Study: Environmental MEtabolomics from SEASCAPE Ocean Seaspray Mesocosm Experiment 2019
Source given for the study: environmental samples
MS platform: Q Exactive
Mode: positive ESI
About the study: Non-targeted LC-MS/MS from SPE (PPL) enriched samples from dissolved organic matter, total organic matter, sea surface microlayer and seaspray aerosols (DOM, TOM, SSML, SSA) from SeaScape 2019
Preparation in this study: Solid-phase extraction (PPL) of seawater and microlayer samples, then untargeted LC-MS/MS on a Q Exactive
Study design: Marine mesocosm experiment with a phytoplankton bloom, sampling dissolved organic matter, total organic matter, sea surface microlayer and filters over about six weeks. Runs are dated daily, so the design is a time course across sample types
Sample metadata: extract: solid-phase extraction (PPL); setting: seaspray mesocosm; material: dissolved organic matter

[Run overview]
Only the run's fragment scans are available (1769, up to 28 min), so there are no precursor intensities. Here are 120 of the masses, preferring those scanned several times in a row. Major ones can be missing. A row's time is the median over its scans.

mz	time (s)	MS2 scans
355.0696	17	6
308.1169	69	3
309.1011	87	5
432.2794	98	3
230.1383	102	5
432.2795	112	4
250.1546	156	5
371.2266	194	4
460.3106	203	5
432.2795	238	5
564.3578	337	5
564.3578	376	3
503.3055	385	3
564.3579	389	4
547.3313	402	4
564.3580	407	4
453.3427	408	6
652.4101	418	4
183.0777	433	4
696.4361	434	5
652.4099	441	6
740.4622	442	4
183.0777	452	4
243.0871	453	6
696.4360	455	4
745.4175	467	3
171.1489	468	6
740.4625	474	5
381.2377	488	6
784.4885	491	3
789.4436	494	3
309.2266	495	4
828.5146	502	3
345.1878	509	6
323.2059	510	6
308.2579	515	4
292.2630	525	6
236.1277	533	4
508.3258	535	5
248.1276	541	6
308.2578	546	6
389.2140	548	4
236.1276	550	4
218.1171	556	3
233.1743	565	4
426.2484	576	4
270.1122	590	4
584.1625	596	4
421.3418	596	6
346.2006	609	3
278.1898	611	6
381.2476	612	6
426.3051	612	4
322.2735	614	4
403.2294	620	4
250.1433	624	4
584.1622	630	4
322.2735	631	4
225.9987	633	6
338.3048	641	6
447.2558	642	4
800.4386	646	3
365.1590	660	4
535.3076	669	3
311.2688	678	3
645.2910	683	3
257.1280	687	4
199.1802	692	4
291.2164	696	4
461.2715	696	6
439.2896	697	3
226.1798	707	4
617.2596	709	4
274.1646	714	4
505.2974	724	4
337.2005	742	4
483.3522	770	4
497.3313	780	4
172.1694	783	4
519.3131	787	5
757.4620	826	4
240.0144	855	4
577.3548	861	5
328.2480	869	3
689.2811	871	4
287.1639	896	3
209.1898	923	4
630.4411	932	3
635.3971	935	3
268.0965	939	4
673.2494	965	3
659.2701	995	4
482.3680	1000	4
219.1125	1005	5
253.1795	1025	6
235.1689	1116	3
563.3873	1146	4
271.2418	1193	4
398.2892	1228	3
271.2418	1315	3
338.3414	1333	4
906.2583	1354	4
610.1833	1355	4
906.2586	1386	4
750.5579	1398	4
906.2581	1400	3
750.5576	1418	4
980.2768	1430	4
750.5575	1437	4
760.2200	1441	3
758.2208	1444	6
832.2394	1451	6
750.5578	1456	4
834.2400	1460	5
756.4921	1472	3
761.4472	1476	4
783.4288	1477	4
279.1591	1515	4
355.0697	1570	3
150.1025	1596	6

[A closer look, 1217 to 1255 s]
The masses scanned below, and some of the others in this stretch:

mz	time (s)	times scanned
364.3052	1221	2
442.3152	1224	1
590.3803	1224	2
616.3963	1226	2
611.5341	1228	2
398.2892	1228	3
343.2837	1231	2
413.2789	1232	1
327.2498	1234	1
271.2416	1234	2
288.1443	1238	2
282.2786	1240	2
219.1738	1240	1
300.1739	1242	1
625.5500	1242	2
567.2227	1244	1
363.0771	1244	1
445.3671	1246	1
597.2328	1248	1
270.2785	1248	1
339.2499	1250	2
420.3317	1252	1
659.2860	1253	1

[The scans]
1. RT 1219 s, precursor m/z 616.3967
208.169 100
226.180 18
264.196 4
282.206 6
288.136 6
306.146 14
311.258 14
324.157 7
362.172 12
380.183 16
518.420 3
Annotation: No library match. Candidate ion formulas, none certain: C32H59NO8P+ 0.66. Under C32H59NO8P+: fragments: 380.183 C16H31NO7P+, 362.172 C16H29NO6P+, 324.157 C13H27NO6P+, 311.258 C19H35O3+, 306.146 C13H25NO5P+, 288.136 C13H23NO4P+, 282.206 C16H28NO3+, 226.180 C13H24NO2+, 208.169 C13H22NO+.

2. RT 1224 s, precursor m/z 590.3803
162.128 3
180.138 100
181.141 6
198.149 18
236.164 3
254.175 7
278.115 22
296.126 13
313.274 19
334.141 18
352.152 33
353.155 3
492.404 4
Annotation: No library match. Candidate ion formulas, none certain: C30H57NO8P+ 0.45.

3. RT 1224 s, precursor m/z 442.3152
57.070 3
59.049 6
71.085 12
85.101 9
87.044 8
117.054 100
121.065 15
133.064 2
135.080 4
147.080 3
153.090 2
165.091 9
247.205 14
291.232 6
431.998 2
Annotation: Tentatively CCCCCCCCCc1ccc(OCCOCCOCCOCC(=O)OC)cc1 or a related isomer (C24H40O6, [M+NH4]+). Class: Phenol ethers.
Structure candidates for C24H40O6 [M+NH4]+, most likely first:
CCCCCCCCCc1ccc(OCCOCCOCCOCC(=O)OC)cc1 (0.43)
CCCCCCC(C)(C)c1ccc(OCCOCCOCCOCC(=O)OC)cc1 (in silico) (0.04)
something else (0.53)
Peak assignments:
59.049 C3H7O+
71.085 C5H11+
85.101 C6H13+
87.044 C4H7O2+
117.054 C5H9O3+
121.065 C8H9O+
135.080 C9H11O+
165.091 C10H13O2+
247.205 C17H27O+
291.232 C19H31O2+

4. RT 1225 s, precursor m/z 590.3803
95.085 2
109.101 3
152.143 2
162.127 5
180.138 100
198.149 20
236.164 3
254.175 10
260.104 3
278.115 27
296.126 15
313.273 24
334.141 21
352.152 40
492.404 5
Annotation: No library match. Candidate ion formulas, none certain: C30H57NO8P+ 0.48.

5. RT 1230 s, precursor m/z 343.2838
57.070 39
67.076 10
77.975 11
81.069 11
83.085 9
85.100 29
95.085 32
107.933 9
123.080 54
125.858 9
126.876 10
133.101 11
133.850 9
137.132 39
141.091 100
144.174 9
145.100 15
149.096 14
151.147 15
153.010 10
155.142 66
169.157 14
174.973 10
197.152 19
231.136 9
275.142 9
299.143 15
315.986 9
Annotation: Likely formula C20H38O4 ([M+H]+, ion C20H39O4+).
Structure candidates for C20H38O4 [M+H]+, most likely first:
decanoyl decaneperoxoate, CCCCCCCCCC(=O)OOC(=O)CCCCCCCCC (0.08)
MEDICA 16, CC(C)(CCCCCCCCCCC(C)(C)CC(=O)O)CC(=O)O (0.07)
3-decanoyloxydecanoic acid, CCCCCCCCCC(=O)OC(CCCCCCC)CC(=O)O (0.04)
something else (0.81)
Peak assignments:
57.070 C4H9+
81.069 C6H9+
83.085 C6H11+
85.100 C6H13+
95.085 C7H11+
123.080 C8H11O+
133.101 C10H13+
137.132 C10H17+
141.091 C8H13O2+
145.100 C11H13+
149.096 C10H13O+
151.147 C11H19+
155.142 C10H19O+
197.152 C12H21O2+

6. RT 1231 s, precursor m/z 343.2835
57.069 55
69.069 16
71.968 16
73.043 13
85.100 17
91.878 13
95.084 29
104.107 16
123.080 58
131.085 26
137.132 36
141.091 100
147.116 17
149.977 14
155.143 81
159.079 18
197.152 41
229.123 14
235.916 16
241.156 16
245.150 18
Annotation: Likely formula C20H38O4 ([M+H]+, ion C20H39O4+).
Peak assignments:
57.069 C4H9+
69.069 C5H9+
85.100 C6H13+
95.084 C7H11+
123.080 C8H11O+
131.085 C10H11+
137.132 C10H17+
141.091 C8H13O2+
147.116 C11H15+
155.143 C10H19O+

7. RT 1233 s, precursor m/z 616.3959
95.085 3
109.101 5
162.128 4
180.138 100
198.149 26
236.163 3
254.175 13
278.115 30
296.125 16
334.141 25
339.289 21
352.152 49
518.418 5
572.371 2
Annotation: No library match. Candidate ion formulas, none certain: C32H59NO8P+ 0.49.

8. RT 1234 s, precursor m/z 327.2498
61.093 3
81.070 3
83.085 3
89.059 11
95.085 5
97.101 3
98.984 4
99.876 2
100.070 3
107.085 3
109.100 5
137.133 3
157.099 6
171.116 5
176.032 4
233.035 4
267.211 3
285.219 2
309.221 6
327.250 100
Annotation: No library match. No confident formula. Low-mass fragments fit 107.085 C8H11+, 97.101 C7H13+, 95.085 C7H11+, 89.059 C4H9O2+, 81.070 C6H9+. Possible markers: 89.059 (polyethylene glycol unit).

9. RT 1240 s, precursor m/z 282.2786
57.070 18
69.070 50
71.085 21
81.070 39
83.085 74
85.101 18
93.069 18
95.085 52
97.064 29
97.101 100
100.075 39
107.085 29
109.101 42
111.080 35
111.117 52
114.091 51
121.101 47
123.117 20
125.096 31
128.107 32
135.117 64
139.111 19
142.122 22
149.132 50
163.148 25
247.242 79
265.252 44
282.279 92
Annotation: Tentatively the lipid FA 18:1 amide (C18H35NO, [M+H]+).
Peak assignments:
57.070 C4H9+
69.070 C5H9+
71.085 C5H11+
81.070 C6H9+
83.085 C6H11+
85.101 C6H13+
93.069 C7H9+
95.085 C7H11+
97.064 C6H9O+
97.101 C7H13+
100.075 C5H10NO+
107.085 C8H11+
109.101 C8H13+
111.080 C7H11O+
111.117 C8H15+
114.091 C6H12NO+
121.101 C9H13+
123.117 C9H15+
125.096 C8H13O+
128.107 C7H14NO+
135.117 C10H15+
139.111 C9H15O+
142.122 C8H16NO+
149.132 C11H17+
247.242 C18H31+ (loss of H2O + NH3)
265.252 C18H33O+ (loss of NH3)
282.279 C18H36NO+ precursor

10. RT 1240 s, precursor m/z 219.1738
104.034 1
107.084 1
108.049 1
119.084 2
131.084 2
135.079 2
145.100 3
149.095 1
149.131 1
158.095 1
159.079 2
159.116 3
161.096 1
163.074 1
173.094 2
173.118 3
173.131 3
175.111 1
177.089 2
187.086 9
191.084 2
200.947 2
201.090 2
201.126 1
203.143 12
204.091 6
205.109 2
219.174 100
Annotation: Tentative composition C15H23O+.

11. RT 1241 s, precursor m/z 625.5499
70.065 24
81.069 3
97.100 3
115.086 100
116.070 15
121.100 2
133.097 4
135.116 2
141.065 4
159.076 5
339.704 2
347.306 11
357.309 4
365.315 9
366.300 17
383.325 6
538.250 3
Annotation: Likely formula C37H72N2O5 ([M+H]+, ion C37H73N2O5+). Class: Carboxylic acids and derivatives.
Structure candidates for C37H72N2O5 [M+H]+, most likely first:
Ornithine-containing lipid, CC(C)CCCCCCCCCCCC(=O)OC(CCCCCCCCCCCC(C)C)CC(=O)NC(CCCN)C(=O)O (0.13)
something else (0.87)
Peak assignments:
70.065 C4H8N+
115.086 C5H11N2O+
116.070 C5H10NO2+
159.076 C6H11N2O3+
357.309 C20H41N2O3+
365.315 C22H41N2O2+
366.300 C22H40NO3+
383.325 C22H43N2O3+

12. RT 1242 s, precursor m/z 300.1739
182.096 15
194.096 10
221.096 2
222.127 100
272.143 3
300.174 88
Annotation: Likely formula C22H21N ([M+H]+, ion C22H22N+).
Peak assignments:
182.096 C13H12N+
194.096 C14H12N+
222.127 C16H16N+ (loss of C6H6)
300.174 C22H22N+ precursor

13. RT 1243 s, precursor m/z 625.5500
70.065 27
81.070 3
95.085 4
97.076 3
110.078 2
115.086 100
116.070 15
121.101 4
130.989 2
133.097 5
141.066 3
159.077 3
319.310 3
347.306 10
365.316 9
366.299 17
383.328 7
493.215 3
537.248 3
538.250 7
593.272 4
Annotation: Likely formula C37H72N2O5 ([M+H]+, ion C37H73N2O5+). Class: Carboxylic acids and derivatives.
Structure candidates for C37H72N2O5 [M+H]+, most likely first:
Ornithine-containing lipid, CC(C)CCCCCCCCCCCC(=O)OC(CCCCCCCCCCCC(C)C)CC(=O)NC(CCCN)C(=O)O (0.13)
something else (0.87)
Peak assignments:
70.065 C4H8N+
95.085 C7H11+
115.086 C5H11N2O+
116.070 C5H10NO2+
133.097 C5H13N2O2+
365.316 C22H41N2O2+
366.299 C22H40NO3+

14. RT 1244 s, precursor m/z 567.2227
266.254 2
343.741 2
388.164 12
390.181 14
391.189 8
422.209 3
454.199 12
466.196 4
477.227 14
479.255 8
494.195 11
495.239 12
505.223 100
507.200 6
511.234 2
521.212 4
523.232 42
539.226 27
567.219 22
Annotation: Likely formula C32H30N4O6 ([M+H]+, ion C32H31N4O6+).
Peak assignments:
388.164 C23H22N3O3+
391.189 C25H27O4+
477.227 C30H29N4O2+ (loss of C2H2O4)
494.195 C31H28NO5+ (loss of CH3N3O)
495.239 C30H31N4O3+ (loss of C2O3)
505.223 C31H29N4O3+ (loss of CH2O3)
507.200 C30H27N4O4+ (loss of C2H4O2)
523.232 C31H31N4O4+ (loss of CO2)
539.226 C31H31N4O5+ (loss of CO)
567.219 C32H31N4O6+ precursor

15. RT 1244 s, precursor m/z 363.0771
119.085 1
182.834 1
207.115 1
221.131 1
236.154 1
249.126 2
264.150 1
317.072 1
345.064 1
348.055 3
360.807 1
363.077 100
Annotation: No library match. No confident formula. Mass differences fit CH2O2 to 317.072. Low-mass fragments fit 119.085 C9H11+.

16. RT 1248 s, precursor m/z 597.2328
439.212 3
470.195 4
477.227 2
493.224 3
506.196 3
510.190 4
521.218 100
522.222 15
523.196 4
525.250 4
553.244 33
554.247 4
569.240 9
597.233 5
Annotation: Likely formula C33H32N4O7 ([M+H]+, ion C33H33N4O7+). Class: Tetrapyrroles and derivatives.
Structure candidates for C33H32N4O7 [M+H]+, most likely first:
CCC1(C)C(=O)c2cc3nc(cc4[nH]c(c5c6[nH]c(cc1n2)c(C)c6C(=O)OC5=O)C(CCC(=O)OC)C4C)C(C)=C3C=O (0.06)
CCC1(C)C(=O)c2cc3[nH]c4c(c5[nH]c(cc6nc(cc1n2)C(C=O)=C6C)C(C)C5CCC(=O)OC)C(=O)OC(=O)c4c3C (0.05)
something else (0.89)
Peak assignments:
470.195 C29H28NO5+
521.218 C31H29N4O4+ (loss of C2H4O3)
523.196 C30H27N4O5+ (loss of C3H6O2)
553.244 C32H33N4O5+ (loss of CO2)
597.233 C33H33N4O7+ precursor

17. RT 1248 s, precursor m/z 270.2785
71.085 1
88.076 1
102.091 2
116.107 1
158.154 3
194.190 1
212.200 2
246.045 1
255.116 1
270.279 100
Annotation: Tentatively N-octylnonanamide, CCCCCCCCNC(=O)CCCCCCCC (C17H35NO, [M+H]+). Class: Fatty Acyls.
Structure candidates for C17H35NO [M+H]+, most likely first:
N-octylnonanamide, CCCCCCCCNC(=O)CCCCCCCC (0.53)
7-methyl-N-octyloctanamide, CCCCCCCCNC(=O)CCCCCC(C)C (0.15)
something else (0.32)
Peak assignments:
71.085 C5H11+
88.076 C4H10NO+
102.091 C5H12NO+
116.107 C6H14NO+
158.154 C9H20NO+
212.200 C13H26NO+ (loss of C4H10)
270.279 C17H36NO+ precursor

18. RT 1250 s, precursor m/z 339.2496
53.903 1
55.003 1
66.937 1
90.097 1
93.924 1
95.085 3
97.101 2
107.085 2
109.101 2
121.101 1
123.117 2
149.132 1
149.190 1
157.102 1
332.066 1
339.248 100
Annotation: Tentatively 9,10-Dihydroxystearic acid, CCCCCCCCC(O)C(O)CCCCCCCC(=O)O or a related isomer (C18H36O4, [M+Na]+). This scan alone may not settle the call.
Peak assignments:
95.085 C7H11+
97.101 C7H13+
107.085 C8H11+
109.101 C8H13+
121.101 C9H13+
123.117 C9H15+
149.132 C11H17+
339.248 C18H36NaO4+ precursor

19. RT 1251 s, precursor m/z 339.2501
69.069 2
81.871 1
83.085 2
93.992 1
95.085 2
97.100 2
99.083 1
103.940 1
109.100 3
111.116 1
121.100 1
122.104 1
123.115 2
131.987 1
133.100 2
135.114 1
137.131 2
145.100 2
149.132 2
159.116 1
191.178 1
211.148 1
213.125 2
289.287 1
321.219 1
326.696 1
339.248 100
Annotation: Tentative composition C18H36NaO4+.
Structure candidates for C18H36O4 [M+Na]+, most likely first:
9,10-Dihydroxystearic acid, CCCCCCCCC(O)C(O)CCCCCCCC(=O)O (0.35)
something else (0.65)
Peak assignments:
69.069 C5H9+
83.085 C6H11+
95.085 C7H11+
97.100 C7H13+
109.100 C8H13+
111.116 C8H15+
121.100 C9H13+
133.100 C10H13+
137.131 C10H17+
145.100 C11H13+
149.132 C11H17+
159.116 C12H15+
339.248 C18H36NaO4+ precursor

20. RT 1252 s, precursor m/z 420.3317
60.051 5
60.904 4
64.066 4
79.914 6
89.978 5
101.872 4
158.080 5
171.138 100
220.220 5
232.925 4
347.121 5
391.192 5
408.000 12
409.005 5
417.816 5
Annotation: Likely formula C22H42O6 ([M+NH4]+, ion C22H46NO6+). This scan alone may not settle the call.
Peak assignments:
171.138 C10H19O2+

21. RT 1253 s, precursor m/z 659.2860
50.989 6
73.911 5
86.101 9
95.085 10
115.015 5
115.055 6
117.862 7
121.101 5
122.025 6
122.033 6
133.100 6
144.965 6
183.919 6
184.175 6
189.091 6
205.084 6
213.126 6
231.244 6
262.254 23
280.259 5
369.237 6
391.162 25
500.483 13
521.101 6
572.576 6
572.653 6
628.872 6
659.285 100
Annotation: Tentative composition C33H50NaO8P2+. Another ion of the same compound would help confirm this.

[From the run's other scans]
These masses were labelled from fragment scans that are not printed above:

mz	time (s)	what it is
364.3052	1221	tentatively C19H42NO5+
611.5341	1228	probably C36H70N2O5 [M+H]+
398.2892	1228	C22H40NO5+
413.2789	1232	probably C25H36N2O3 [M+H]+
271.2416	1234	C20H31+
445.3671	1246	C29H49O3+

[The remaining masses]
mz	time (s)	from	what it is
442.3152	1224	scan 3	tentatively CCCCCCCCCc1ccc(OCCOCCOCCOCC(=O)OC)cc1 or an isomer, C24H40O6 [M+NH4]+, usually a lab contaminant
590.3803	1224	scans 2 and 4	unlabelled
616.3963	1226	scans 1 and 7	unlabelled
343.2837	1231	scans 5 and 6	probably C20H38O4 [M+H]+
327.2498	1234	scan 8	unlabelled
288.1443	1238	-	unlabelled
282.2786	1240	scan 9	tentatively FA 18:1 amide, C18H35NO [M+H]+, usually a lab contaminant
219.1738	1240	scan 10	tentatively C15H23O+
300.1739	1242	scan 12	probably C22H21N [M+H]+
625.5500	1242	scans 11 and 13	probably C37H72N2O5 [M+H]+
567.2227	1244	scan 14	probably C32H30N4O6 [M+H]+
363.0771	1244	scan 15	unlabelled
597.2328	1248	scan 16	probably C33H32N4O7 [M+H]+
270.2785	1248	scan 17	tentatively N-octylnonanamide, C17H35NO [M+H]+, usually a lab contaminant
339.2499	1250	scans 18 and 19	tentatively 9,10-Dihydroxystearic acid or an isomer, C18H36O4 [M+Na]+
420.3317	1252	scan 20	probably C22H42O6 [M+NH4]+
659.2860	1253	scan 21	tentatively C33H50NaO8P2+